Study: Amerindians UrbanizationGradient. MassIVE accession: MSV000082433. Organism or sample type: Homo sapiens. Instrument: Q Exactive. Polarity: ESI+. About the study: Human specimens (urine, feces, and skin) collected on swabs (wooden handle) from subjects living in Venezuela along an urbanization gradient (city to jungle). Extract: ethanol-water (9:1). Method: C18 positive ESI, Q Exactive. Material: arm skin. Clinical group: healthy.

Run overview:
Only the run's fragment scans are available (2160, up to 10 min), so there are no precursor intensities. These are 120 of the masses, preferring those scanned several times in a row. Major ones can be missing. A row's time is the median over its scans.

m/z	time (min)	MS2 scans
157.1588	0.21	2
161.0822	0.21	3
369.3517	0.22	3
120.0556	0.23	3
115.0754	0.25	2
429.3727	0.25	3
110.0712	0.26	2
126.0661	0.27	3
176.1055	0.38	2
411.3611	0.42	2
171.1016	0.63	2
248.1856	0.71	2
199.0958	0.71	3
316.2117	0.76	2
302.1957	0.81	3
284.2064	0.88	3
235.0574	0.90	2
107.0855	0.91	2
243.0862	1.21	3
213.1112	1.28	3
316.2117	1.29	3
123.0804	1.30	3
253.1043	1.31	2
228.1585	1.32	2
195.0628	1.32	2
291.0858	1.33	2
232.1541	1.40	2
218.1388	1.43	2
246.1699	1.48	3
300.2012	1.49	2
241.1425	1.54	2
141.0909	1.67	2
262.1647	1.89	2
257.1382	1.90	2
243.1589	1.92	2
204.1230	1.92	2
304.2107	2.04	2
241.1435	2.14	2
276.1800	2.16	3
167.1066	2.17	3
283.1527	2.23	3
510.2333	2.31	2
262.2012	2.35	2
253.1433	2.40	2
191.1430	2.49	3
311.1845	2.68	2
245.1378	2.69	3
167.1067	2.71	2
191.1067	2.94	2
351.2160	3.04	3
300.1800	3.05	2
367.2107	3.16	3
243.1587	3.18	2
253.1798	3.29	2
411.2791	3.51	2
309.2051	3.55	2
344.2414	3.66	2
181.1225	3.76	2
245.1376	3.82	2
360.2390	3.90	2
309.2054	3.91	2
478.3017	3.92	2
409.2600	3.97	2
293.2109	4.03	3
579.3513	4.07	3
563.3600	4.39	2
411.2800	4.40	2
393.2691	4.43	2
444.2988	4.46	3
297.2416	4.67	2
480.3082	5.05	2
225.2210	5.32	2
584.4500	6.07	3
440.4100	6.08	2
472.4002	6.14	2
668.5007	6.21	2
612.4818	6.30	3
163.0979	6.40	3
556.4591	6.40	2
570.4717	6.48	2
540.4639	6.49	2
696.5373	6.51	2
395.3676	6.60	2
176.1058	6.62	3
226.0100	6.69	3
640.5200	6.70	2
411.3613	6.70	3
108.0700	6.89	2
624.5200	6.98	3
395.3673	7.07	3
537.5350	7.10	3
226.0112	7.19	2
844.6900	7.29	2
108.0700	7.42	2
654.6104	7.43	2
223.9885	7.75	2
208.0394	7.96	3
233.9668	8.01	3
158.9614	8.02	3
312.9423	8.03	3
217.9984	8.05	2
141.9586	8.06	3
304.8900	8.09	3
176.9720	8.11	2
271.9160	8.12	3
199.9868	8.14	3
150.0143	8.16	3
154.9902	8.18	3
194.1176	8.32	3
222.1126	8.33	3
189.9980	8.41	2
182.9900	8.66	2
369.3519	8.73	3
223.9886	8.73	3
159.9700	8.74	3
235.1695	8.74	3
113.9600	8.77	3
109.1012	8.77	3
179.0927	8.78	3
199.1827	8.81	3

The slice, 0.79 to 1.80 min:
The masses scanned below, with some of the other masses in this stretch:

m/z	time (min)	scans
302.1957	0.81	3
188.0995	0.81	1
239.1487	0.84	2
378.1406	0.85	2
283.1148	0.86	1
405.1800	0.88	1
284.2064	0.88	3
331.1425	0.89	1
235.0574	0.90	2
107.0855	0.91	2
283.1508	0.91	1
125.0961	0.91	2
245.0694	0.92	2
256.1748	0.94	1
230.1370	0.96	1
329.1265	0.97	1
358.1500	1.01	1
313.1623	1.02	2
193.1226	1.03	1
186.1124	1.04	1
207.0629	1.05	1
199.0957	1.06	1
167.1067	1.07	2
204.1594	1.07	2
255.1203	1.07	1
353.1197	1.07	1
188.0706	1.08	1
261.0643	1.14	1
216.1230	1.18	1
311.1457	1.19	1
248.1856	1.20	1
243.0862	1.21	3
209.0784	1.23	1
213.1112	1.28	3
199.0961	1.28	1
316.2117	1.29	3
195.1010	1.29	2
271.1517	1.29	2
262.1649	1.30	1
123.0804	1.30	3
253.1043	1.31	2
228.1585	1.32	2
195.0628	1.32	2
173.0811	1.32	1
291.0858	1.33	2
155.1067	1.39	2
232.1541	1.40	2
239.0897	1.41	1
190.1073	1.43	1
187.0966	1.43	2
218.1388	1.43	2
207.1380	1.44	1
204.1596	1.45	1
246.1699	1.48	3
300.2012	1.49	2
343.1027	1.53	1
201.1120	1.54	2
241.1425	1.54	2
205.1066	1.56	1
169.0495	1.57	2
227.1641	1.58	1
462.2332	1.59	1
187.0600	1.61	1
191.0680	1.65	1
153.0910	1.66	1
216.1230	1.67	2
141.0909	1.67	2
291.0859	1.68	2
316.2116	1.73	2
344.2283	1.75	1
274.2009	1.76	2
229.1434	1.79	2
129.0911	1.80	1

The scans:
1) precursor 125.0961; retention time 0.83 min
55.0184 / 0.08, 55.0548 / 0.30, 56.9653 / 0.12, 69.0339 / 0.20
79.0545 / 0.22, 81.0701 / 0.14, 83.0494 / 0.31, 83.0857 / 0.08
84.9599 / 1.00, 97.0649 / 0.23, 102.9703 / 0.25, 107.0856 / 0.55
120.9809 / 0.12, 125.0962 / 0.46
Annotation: Best ion formula, uncertain: C8H13O+. May be an in-source fragment.
Peaks: 55.0184 C3H3O+ loss of C5H10; 55.0548 C4H7+ loss of C4H6O; 69.0339 C4H5O+ loss of C4H8; 79.0545 C6H7+ loss of C2H6O; 81.0701 C6H9+ loss of C2H4O; 83.0494 C5H7O+ loss of C3H6; 83.0857 C6H11+ loss of C2H2O; 97.0649 C6H9O+ loss of C2H4; 107.0856 C8H11+ loss of H2O

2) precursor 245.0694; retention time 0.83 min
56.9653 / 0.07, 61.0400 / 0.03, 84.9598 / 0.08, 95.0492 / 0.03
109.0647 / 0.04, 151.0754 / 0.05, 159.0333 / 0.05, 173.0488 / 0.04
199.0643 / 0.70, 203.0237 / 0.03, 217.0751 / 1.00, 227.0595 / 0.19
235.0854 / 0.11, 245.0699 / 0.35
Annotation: Reads as metal adduct ion.

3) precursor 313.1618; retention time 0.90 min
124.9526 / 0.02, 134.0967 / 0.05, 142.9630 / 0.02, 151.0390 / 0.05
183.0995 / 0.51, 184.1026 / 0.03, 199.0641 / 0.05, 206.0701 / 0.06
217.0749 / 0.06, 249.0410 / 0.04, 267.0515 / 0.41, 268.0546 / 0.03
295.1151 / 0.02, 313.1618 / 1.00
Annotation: Composition C14H26NaO6+; not identified further. A better scan would help confirm this.

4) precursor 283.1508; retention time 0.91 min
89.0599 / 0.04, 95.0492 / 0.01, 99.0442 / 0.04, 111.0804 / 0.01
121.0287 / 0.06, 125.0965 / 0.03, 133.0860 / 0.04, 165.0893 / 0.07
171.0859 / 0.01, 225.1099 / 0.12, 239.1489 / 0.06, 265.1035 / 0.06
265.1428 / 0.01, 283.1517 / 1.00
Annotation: Small ions: 89.0599 C4H9O2+. No confident formula. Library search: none.

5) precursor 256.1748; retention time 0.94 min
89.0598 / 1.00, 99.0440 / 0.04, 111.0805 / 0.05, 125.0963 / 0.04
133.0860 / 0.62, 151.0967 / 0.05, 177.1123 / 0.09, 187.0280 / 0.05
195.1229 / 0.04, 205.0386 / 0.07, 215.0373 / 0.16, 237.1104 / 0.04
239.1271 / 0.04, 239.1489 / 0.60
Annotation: [M+NH4]+ of C10H22O6; best candidate, uncertain: pentaethylene glycol, OCCOCCOCCOCCOCCO.
Peaks: 89.0598 C4H9O2+; 99.0440 C5H7O2+; 111.0805 C7H11O+; 151.0967 C6H15O4+ loss of C4H11NO2; 177.1123 C8H17O4+; 239.1489 C10H23O6+ loss of NH3
Ranked candidates for C10H22O6 [M+NH4]+: pentaethylene glycol, OCCOCCOCCOCCOCCO: 0.62; other: 0.38

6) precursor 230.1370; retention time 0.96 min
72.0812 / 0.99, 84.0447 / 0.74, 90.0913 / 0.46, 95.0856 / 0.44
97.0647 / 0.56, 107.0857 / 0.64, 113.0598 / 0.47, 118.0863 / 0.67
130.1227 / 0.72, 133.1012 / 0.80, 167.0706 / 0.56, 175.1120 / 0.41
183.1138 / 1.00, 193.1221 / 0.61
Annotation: Composition C11H20NO4+; not identified further. Likely class: Carboxylic acids and derivatives.
Peaks: 72.0812 C4H10N+ loss of C7H10O4; 84.0447 C4H6NO+ loss of C7H14O3; 90.0913 C4H12NO+ loss of C7H8O3; 95.0856 C7H11+ loss of C4H9NO4; 97.0647 C6H9O+ loss of C5H11NO3; 107.0857 C8H11+ loss of C3H9NO4; 113.0598 C6H9O2+ loss of C5H11NO2; 118.0863 C5H12NO2+ loss of C6H8O2; 130.1227 C7H16NO+ loss of C4H4O3; 167.0706 C9H11O3+

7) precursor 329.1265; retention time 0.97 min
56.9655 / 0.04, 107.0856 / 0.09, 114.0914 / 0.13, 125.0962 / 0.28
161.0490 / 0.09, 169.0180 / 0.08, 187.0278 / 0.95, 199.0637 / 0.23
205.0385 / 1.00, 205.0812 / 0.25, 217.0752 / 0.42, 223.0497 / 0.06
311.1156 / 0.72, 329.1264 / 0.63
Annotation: Neutral losses: H2O to 311.1156. Small ions: 107.0856 C8H11+. No confident formula. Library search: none.

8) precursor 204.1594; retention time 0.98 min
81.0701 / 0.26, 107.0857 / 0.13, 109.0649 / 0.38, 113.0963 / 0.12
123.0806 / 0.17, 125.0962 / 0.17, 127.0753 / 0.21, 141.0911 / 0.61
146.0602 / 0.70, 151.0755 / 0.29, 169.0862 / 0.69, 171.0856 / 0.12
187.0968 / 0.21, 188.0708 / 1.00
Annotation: C10H22NO3+; most likely C10H18O3 as [M+NH4]+. No structure assigned. Some main peaks are unassigned, so the spectrum may be mixed.

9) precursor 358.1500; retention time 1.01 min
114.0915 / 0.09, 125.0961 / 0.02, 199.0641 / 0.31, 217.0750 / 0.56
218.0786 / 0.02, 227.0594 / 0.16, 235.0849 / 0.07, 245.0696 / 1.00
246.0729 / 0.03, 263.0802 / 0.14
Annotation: Best ion formula, uncertain: C16H24NO8+. Another ion of the same compound would help confirm this.
Peaks: 114.0915 C6H12NO+; 245.0696 C13H11NO4+•; 263.0802 C13H13NO5+•

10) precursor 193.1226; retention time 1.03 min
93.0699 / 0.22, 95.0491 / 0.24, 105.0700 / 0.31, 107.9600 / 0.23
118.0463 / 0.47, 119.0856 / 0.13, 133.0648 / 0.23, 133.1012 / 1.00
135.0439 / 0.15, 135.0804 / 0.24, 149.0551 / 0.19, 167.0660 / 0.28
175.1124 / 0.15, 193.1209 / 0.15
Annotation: C12H17O2+; most likely C12H16O2 as [M+H]+. No structure assigned.
Peaks: 93.0699 C7H9+ loss of C5H8O2; 95.0491 C6H7O+ loss of C6H10O; 105.0700 C8H9+ loss of C4H8O2; 119.0856 C9H11+ loss of C3H6O2; 133.0648 C9H9O+ loss of C3H8O; 135.0439 C8H7O2+ loss of C4H10; 175.1124 C12H15O+ loss of H2O; 193.1209 precursor

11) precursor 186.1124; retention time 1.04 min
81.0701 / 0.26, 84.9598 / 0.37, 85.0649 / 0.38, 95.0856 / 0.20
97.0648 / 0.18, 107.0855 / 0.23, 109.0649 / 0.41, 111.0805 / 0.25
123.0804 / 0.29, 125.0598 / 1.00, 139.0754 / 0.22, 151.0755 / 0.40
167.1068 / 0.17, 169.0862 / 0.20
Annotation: Best ion formula, uncertain: C9H16NO3+.
Peaks: 81.0701 C6H9+ loss of C3H7NO3; 85.0649 C5H9O+ loss of C4H7NO2; 95.0856 C7H11+ loss of C2H5NO3; 97.0648 C6H9O+ loss of C3H7NO2; 107.0855 C8H11+ loss of CH5NO3; 109.0649 C7H9O+ loss of C2H7NO2; 111.0805 C7H11O+ loss of C2H5NO2; 125.0598 C7H9O2+ loss of C2H7NO; 139.0754 C8H11O2+ loss of CH5NO; 151.0755 C9H11O2+ loss of H2O + NH3; 169.0862 C9H13O3+ loss of NH3

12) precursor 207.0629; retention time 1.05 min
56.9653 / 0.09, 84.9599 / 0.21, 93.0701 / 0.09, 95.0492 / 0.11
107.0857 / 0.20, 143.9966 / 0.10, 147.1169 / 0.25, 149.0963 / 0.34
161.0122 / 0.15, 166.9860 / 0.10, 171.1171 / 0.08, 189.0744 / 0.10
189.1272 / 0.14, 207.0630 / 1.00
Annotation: Composition C9H12NaO4+; not identified further. Another ion of the same compound would help confirm this.

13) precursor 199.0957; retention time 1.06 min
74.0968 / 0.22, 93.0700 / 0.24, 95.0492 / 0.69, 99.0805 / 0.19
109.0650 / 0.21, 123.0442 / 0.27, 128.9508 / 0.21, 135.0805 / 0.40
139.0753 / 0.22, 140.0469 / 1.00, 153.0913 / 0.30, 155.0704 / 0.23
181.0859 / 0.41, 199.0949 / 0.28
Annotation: Composition C10H15O4+; not identified further. A better scan would help confirm this.
Peaks: 93.0700 C7H9+ loss of C3H6O4; 95.0492 C6H7O+ loss of C4H8O3; 99.0805 C6H11O+ loss of C4H4O3; 109.0650 C7H9O+ loss of C3H6O3; 123.0442 C7H7O2+ loss of C3H8O2; 139.0753 C8H11O2+ loss of C2H4O2; 140.0469 C7H8O3+•; 153.0913 C9H13O2+ loss of CH2O2; 155.0704 C8H11O3+ loss of C2H4O; 181.0859 C10H13O3+ loss of H2O; 199.0949 precursor

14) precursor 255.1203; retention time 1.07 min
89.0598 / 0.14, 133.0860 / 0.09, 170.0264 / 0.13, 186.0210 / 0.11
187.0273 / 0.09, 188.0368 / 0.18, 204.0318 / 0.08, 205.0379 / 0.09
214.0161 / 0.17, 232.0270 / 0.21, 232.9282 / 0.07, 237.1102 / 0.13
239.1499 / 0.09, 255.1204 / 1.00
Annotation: Best ion formula, uncertain: C11H20NaO5+. A better scan would help confirm this.

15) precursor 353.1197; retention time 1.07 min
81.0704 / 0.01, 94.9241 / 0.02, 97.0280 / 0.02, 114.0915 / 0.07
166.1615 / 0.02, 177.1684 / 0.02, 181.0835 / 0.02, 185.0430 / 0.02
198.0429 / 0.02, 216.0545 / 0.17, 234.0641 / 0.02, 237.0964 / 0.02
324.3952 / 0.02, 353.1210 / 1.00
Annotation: Tentatively COc1cc(CCO)ccc1OC1OC(CO)C(O)C(O)C1O or a related isomer (C15H22O8, [M+Na]+). Another ion of the same compound would help confirm this.
Peaks: 81.0704 C6H9+; 97.0280 C5H5O2+; 181.0835 C8H14NaO3+ loss of C7H8O5; 185.0430 C6H10NaO5+ loss of C9H12O3; 237.0964 C9H17O7+ loss of C6H5NaO; 353.1210 precursor

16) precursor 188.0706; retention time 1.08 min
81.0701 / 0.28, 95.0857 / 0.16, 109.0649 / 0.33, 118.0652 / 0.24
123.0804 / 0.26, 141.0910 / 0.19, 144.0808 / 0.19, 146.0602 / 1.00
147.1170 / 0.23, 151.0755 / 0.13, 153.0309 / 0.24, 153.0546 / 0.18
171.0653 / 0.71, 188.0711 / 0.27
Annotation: Best ion formula, uncertain: C11H10NO2+.

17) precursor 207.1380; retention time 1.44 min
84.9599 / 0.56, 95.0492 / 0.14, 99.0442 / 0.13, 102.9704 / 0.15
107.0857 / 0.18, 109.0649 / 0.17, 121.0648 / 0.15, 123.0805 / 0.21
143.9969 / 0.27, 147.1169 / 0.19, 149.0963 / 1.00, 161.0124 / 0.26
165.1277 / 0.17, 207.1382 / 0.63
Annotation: Composition C13H19O2+; not identified further.
Peaks: 95.0492 C6H7O+ loss of C7H12O; 99.0442 C5H7O2+ loss of C8H12; 107.0857 C8H11+ loss of C5H8O2; 109.0649 C7H9O+ loss of C6H10O; 121.0648 C8H9O+ loss of C5H10O; 147.1169 C11H15+ loss of C2H4O2; 165.1277 C11H17O+ loss of C2H2O; 207.1382 precursor

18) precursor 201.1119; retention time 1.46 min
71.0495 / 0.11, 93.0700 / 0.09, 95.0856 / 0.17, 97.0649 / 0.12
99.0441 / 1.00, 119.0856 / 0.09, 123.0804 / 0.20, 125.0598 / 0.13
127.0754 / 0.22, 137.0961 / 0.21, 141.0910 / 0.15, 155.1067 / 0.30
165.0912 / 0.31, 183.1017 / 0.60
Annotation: C10H17O4+; most likely C10H16O4 as [M+H]+. No structure assigned.
Peaks: 71.0495 C4H7O+ loss of C6H10O3; 93.0700 C7H9+ loss of C3H8O4; 95.0856 C7H11+ loss of C3H6O4; 97.0649 C6H9O+ loss of C4H8O3; 99.0441 C5H7O2+ loss of C5H10O2; 119.0856 C9H11+; 125.0598 C7H9O2+ loss of C3H8O2; 127.0754 C7H11O2+ loss of C3H6O2; 137.0961 C9H13O+ loss of CH2O2 + H2O; 141.0910 C8H13O2+ loss of C2H4O2; 155.1067 C9H15O2+ loss of CH2O2; 165.0912 C10H13O2+ loss of 2 H2O; 183.1017 C10H15O3+ loss of H2O
Ranked candidates for C10H16O4 [M+H]+: 6,9-dioxo-decanoic acid, CC(=O)CCC(=O)CCCCC(=O)O: 0.31; other: 0.69

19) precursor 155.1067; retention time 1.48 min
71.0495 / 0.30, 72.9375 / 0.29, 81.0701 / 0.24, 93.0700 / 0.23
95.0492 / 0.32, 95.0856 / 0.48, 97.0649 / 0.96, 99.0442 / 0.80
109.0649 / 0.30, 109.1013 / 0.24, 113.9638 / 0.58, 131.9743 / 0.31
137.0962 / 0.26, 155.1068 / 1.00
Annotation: Composition C9H15O2+; not identified further. May be an in-source fragment.
Peaks: 71.0495 C4H7O+ loss of C5H8O; 81.0701 C6H9+ loss of C3H6O2; 93.0700 C7H9+ loss of C2H6O2; 95.0492 C6H7O+ loss of C3H8O; 95.0856 C7H11+ loss of C2H4O2; 97.0649 C6H9O+ loss of C3H6O; 99.0442 C5H7O2+ loss of C4H8; 109.0649 C7H9O+ loss of C2H6O; 109.1013 C8H13+ loss of CH2O2; 137.0962 C9H13O+ loss of H2O; 155.1068 precursor

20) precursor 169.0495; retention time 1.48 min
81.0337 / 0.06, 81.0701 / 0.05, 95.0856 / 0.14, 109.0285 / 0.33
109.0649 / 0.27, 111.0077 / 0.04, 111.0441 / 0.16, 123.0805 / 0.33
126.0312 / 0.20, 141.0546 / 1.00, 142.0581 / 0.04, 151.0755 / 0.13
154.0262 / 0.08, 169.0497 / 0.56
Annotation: C8H9O4+; most likely C8H8O4 as [M+H]+. No structure assigned.
Peaks: 81.0337 C5H5O+ loss of C3H4O3; 81.0701 C6H9+ loss of C2O4; 109.0285 C6H5O2+ loss of C2H4O2; 111.0077 C5H3O3+ loss of C3H6O; 111.0441 C6H7O2+ loss of C2H2O2; 126.0312 C6H6O3+•; 141.0546 C7H9O3+ loss of CO; 169.0497 precursor
Ranked candidates for C8H8O4 [M+H]+: 2,6-Dimethoxyquinone, COC1=CC(=O)C=C(OC)C1=O: 0.18; 2,5-Dimethoxy-1,4-benzoquinone, COC1=CC(=O)C(OC)=CC1=O: 0.14; 4,5-dimethoxycyclohexa-3,5-diene-1,2-dione, COC1=CC(=O)C(=O)C=C1OC: 0.05; 3,5-dimethoxycyclohexa-3,5-diene-1,2-dione, COC1=CC(=O)C(=O)C(OC)=C1: 0.04; other: 0.59

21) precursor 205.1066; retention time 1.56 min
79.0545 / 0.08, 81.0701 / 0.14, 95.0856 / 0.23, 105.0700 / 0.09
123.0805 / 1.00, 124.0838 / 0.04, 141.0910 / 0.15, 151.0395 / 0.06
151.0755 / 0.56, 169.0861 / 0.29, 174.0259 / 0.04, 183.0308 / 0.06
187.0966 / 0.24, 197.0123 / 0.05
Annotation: Level 3: related to the [M+H]+ ion of Hydroxysebacic acid, O=C(O)CCCCCCC(O)CC(=O)O, with -CH2 (-14.0157 Da). 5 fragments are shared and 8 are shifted. Likely C9H16O5, observed as [M+H]+. The link is tentative.
Peaks: 79.0545 C6H7+; 81.0701 C6H9+ loss of C3H8O5; 95.0856 C7H11+ loss of C2H6O5; 105.0700 C8H9+; 141.0910 C8H13O2+ loss of CH2O2 + H2O; 151.0755 C9H11O2+ loss of 3 H2O; 169.0861 C9H13O3+ loss of 2 H2O; 187.0966 C9H15O4+ loss of H2O

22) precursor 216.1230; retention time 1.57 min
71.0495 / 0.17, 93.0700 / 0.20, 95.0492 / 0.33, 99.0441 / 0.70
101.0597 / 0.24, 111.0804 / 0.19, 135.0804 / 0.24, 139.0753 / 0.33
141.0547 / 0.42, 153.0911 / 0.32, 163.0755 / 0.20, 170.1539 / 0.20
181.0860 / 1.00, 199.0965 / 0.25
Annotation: C10H18NO4+; most likely C10H14O4 as [M+NH4]+. No structure assigned.
Peaks: 71.0495 C4H7O+ loss of C6H11NO3; 93.0700 C7H9+ loss of C3H9NO4; 95.0492 C6H7O+ loss of C4H11NO3; 99.0441 C5H7O2+ loss of C5H11NO2; 101.0597 C5H9O2+ loss of C5H9NO2; 111.0804 C7H11O+ loss of C3H7NO3; 139.0753 C8H11O2+ loss of C2H7NO2; 141.0547 C7H9O3+ loss of C3H9NO; 153.0911 C9H13O2+ loss of CH5NO2; 163.0755 C10H11O2+ loss of 2 H2O + NH3; 181.0860 C10H13O3+ loss of H2O + NH3; 199.0965 C10H15O4+ loss of NH3
Ranked candidates for C10H14O4 [M+NH4]+: 1-(2-methyl-5-oxooxolan-2-yl)pentane-1,4-dione, CC(=O)CCC(=O)C1(C)CCC(=O)O1: 0.20; other: 0.80

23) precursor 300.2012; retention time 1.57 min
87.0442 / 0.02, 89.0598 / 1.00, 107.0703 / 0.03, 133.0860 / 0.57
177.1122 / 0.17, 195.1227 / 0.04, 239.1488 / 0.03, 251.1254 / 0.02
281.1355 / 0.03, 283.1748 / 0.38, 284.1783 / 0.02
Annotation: [M+NH4]+ of C12H26O7: Hexaethylene glycol, OCCOCCOCCOCCOCCOCCO. Likely class: Organooxygen compounds.
Peaks: 89.0598 C4H9O2+ from *CCOCCO; 283.1748 C12H27O7+ loss of NH3
Ranked candidates for C12H26O7 [M+NH4]+: Hexaethylene glycol, OCCOCCOCCOCCOCCOCCO: 0.94; other: 0.06

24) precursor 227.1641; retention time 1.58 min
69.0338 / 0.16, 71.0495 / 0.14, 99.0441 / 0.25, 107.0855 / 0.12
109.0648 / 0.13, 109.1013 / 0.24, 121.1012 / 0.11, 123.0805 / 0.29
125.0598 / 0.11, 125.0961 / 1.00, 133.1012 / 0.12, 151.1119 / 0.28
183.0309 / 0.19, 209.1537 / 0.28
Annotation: Composition C13H23O3+; not identified further.
Peaks: 69.0338 C4H5O+ loss of C9H18O2; 71.0495 C4H7O+ loss of C9H16O2; 99.0441 C5H7O2+ loss of C8H16O; 107.0855 C8H11+ loss of C5H12O3; 109.0648 C7H9O+ loss of C6H14O2; 109.1013 C8H13+ loss of C5H10O3; 125.0598 C7H9O2+ loss of C6H14O; 151.1119 C10H15O+ loss of C3H8O2; 209.1537 C13H21O2+ loss of H2O

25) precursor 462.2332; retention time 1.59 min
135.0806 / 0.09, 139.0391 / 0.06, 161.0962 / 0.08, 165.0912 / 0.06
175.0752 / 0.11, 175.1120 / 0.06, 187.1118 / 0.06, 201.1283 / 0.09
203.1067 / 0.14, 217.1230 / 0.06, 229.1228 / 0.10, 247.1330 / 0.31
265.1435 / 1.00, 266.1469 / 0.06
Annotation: C21H36NO10+; most likely C21H32O10 as [M+NH4]+. No structure assigned. Likely class: Prenol lipids.
Peaks: 139.0391 C7H7O3+; 161.0962 C11H13O+; 165.0912 C10H13O2+; 175.0752 C11H11O2+; 175.1120 C12H15O+; 187.1118 C13H15O+; 201.1283 C14H17O+; 203.1067 C13H15O2+; 217.1230 C14H17O2+; 229.1228 C15H17O2+; 247.1330 C15H19O3+; 265.1435 C15H21O4+ loss of C6H15NO6
Ranked candidates for C21H32O10 [M+NH4]+: dihydrophaseic acid 4-O-glucoside, CC(C=CC1(O)C2(C)COC1(C)CC(OC1OC(CO)C(O)C(O)C1O)C2)=CC(=O)O: 0.28; CC1C2(OC3OC(CO)C(O)C(O)C3O)CC34CC(=O)OC3(CC(O)C4C)C1(C)CO2: 0.05; other: 0.67

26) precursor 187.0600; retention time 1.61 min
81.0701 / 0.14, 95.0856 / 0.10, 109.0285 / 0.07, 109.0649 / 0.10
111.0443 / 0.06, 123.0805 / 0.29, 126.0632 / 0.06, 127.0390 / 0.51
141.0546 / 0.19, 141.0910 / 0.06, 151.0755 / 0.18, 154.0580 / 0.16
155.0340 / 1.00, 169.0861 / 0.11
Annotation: C8H11O5+; most likely C8H10O5 as [M+H]+. No structure assigned.
Peaks: 81.0701 C6H9+ loss of C2H2O5; 109.0285 C6H5O2+ loss of C2H6O3; 109.0649 C7H9O+ loss of CH2O4; 111.0443 C6H7O2+ loss of C2H4O3; 127.0390 C6H7O3+ loss of C2H4O2; 141.0546 C7H9O3+ loss of CH2O2; 155.0340 C7H7O4+ loss of CH4O
Ranked candidates for C8H10O5 [M+H]+: methyl 2-(3-methoxy-5-oxo-2H-furan-2-yl)acetate, COC(=O)CC1OC(=O)C=C1OC: 0.18; other: 0.82

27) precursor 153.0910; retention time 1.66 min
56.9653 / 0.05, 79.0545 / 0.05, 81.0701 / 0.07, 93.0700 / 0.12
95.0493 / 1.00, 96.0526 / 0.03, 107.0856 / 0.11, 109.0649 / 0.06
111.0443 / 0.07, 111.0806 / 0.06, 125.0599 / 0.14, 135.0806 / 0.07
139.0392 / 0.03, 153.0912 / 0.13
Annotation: Composition C9H13O2+; not identified further.
Peaks: 79.0545 C6H7+ loss of C3H6O2; 81.0701 C6H9+ loss of C3H4O2; 93.0700 C7H9+ loss of C2H4O2; 95.0493 C6H7O+ loss of C3H6O; 107.0856 C8H11+ loss of CH2O2; 109.0649 C7H9O+ loss of C2H4O; 111.0443 C6H7O2+ loss of C3H6; 111.0806 C7H11O+ loss of C2H2O; 125.0599 C7H9O2+ loss of C2H4; 153.0912 precursor

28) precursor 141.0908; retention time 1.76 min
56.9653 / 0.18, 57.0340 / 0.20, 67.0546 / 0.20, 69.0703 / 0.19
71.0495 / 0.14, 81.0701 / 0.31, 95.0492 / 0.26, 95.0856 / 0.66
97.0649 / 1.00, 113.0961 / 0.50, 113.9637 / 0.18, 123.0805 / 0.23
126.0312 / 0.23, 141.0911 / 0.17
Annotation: Composition C8H13O2+; not identified further.
Peaks: 57.0340 C3H5O+ loss of C5H8O; 67.0546 C5H7+ loss of C3H6O2; 69.0703 C5H9+ loss of C3H4O2; 71.0495 C4H7O+ loss of C4H6O; 81.0701 C6H9+ loss of C2H4O2; 95.0492 C6H7O+ loss of C2H6O; 95.0856 C7H11+ loss of CH2O2; 97.0649 C6H9O+ loss of C2H4O; 113.0961 C7H13O+ loss of CO; 141.0911 precursor
Ranked candidates: 3-(oxan-2-yl)propanoic acid, O=C(O)CCC1CCCCO1 as [M+H-H2O]+: 0.10; Dimedone, CC1(C)CC(=O)CC(=O)C1 as [M+H]+: 0.10; 5-(1-hydroxy-2-methylpropyl)oxolan-2-one, CC(C)C(O)C1CCC(=O)O1 as [M+H-H2O]+: 0.06; other: 0.74

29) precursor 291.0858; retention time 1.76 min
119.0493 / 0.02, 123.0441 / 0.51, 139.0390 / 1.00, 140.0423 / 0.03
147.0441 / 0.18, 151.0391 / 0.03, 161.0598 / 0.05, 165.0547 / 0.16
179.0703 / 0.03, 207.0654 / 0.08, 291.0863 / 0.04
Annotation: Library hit: epicatechin; C15H14O6; [M+H]+; Oc1cc(O)c2c(c1)OC(c1ccc(O)c(O)c1)C(O)C2. Could also be 3`,4,4`,5,7-Pentahydroxyflavan (Oc1cc(O)c2c(c1)OC(c1ccc(O)c(O)c1)CC2O).
Peaks: 119.0493 C8H7O+ loss of C7H8O5; 123.0441 C7H7O2+ loss of C8H8O4; 139.0390 C7H7O3+ loss of C8H8O3; 147.0441 C9H7O2+ loss of C6H8O4; 151.0391 C8H7O3+ loss of C7H8O3; 161.0598 C10H9O2+ loss of C5H6O4; 165.0547 C9H9O3+ loss of C6H6O3; 179.0703 C10H11O3+ loss of C5H4O3; 207.0654 C11H11O4+ loss of C4H4O2; 291.0863 precursor

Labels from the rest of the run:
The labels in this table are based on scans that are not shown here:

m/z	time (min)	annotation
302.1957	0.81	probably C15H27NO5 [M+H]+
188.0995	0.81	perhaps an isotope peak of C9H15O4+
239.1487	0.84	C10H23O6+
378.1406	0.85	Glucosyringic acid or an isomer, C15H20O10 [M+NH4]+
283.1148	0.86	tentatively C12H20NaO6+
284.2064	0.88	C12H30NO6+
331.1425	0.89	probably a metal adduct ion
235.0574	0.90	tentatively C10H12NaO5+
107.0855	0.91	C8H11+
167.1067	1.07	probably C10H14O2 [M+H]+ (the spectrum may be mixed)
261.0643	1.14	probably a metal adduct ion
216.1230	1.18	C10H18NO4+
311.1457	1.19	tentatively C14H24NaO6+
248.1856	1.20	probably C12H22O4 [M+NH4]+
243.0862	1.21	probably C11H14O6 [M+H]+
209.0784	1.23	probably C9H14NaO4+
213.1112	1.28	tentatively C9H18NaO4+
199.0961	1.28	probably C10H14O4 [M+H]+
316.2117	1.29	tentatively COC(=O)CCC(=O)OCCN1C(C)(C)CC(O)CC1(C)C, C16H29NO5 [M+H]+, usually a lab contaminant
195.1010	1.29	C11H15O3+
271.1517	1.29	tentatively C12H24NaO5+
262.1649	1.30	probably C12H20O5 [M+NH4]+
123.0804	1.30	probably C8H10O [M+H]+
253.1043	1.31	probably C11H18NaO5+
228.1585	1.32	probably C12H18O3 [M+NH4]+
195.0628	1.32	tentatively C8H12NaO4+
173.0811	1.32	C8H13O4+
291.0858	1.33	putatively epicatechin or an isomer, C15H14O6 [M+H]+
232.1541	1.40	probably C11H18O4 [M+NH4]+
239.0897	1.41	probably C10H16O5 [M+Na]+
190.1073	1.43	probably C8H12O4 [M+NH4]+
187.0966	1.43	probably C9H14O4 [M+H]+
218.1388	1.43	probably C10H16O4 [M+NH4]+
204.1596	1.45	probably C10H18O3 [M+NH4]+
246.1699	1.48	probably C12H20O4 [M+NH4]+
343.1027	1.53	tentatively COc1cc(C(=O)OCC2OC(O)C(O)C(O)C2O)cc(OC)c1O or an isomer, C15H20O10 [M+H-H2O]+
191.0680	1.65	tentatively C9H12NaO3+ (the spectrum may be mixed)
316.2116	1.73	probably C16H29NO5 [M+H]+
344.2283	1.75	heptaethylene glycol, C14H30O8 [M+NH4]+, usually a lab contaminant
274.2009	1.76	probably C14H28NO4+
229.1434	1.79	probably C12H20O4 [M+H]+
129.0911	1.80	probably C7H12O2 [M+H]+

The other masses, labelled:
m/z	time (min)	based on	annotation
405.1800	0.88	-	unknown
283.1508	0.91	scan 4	unknown
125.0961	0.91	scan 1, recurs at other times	tentatively C8H13O+ (perhaps background, or a peak's tail)
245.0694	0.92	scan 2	probably a metal adduct ion
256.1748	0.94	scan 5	tentatively pentaethylene glycol, C10H22O6 [M+NH4]+, usually a lab contaminant
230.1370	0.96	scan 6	C11H20NO4+
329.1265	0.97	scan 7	unknown
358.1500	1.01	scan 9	tentatively C16H24NO8+
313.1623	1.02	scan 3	probably C14H26NaO6+
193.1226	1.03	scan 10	probably C12H16O2 [M+H]+
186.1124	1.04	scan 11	tentatively C9H16NO3+
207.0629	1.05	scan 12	probably C9H12NaO4+
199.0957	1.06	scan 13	probably C10H15O4+
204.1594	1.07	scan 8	probably C10H18O3 [M+NH4]+ (the spectrum may be mixed)
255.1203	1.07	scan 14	tentatively C11H20NaO5+
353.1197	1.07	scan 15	tentatively COc1cc(CCO)ccc1OC1OC(CO)C(O)C(O)C1O or an isomer, C15H22O8 [M+Na]+
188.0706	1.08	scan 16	tentatively C11H10NO2+
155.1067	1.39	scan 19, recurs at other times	C9H15O2+ (perhaps background, or a peak's tail)
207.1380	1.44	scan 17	C13H19O2+
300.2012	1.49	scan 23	Hexaethylene glycol, C12H26O7 [M+NH4]+, usually a lab contaminant
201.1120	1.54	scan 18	probably C10H16O4 [M+H]+
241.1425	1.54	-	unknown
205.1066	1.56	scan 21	probably C9H16O5 [M+H]+
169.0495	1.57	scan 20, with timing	probably [M+H-H2O]+ of the molecule that gives 187.0600 (C8H10O5)
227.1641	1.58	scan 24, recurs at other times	C13H23O3+ (perhaps background, or a peak's tail)
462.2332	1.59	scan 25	probably C21H32O10 [M+NH4]+
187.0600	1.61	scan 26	probably C8H10O5 [M+H]+
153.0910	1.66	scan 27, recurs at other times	C9H13O2+ (perhaps background, or a peak's tail)
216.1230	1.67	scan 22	probably C10H14O4 [M+NH4]+
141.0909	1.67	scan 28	C8H13O2+
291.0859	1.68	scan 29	putatively epicatechin or an isomer, C15H14O6 [M+H]+

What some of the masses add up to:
- At 1.61 min, 2 masses probably come from one molecule, C8H10O5: 187.0600 [M+H]+ and 169.0495 [M+H-H2O]+.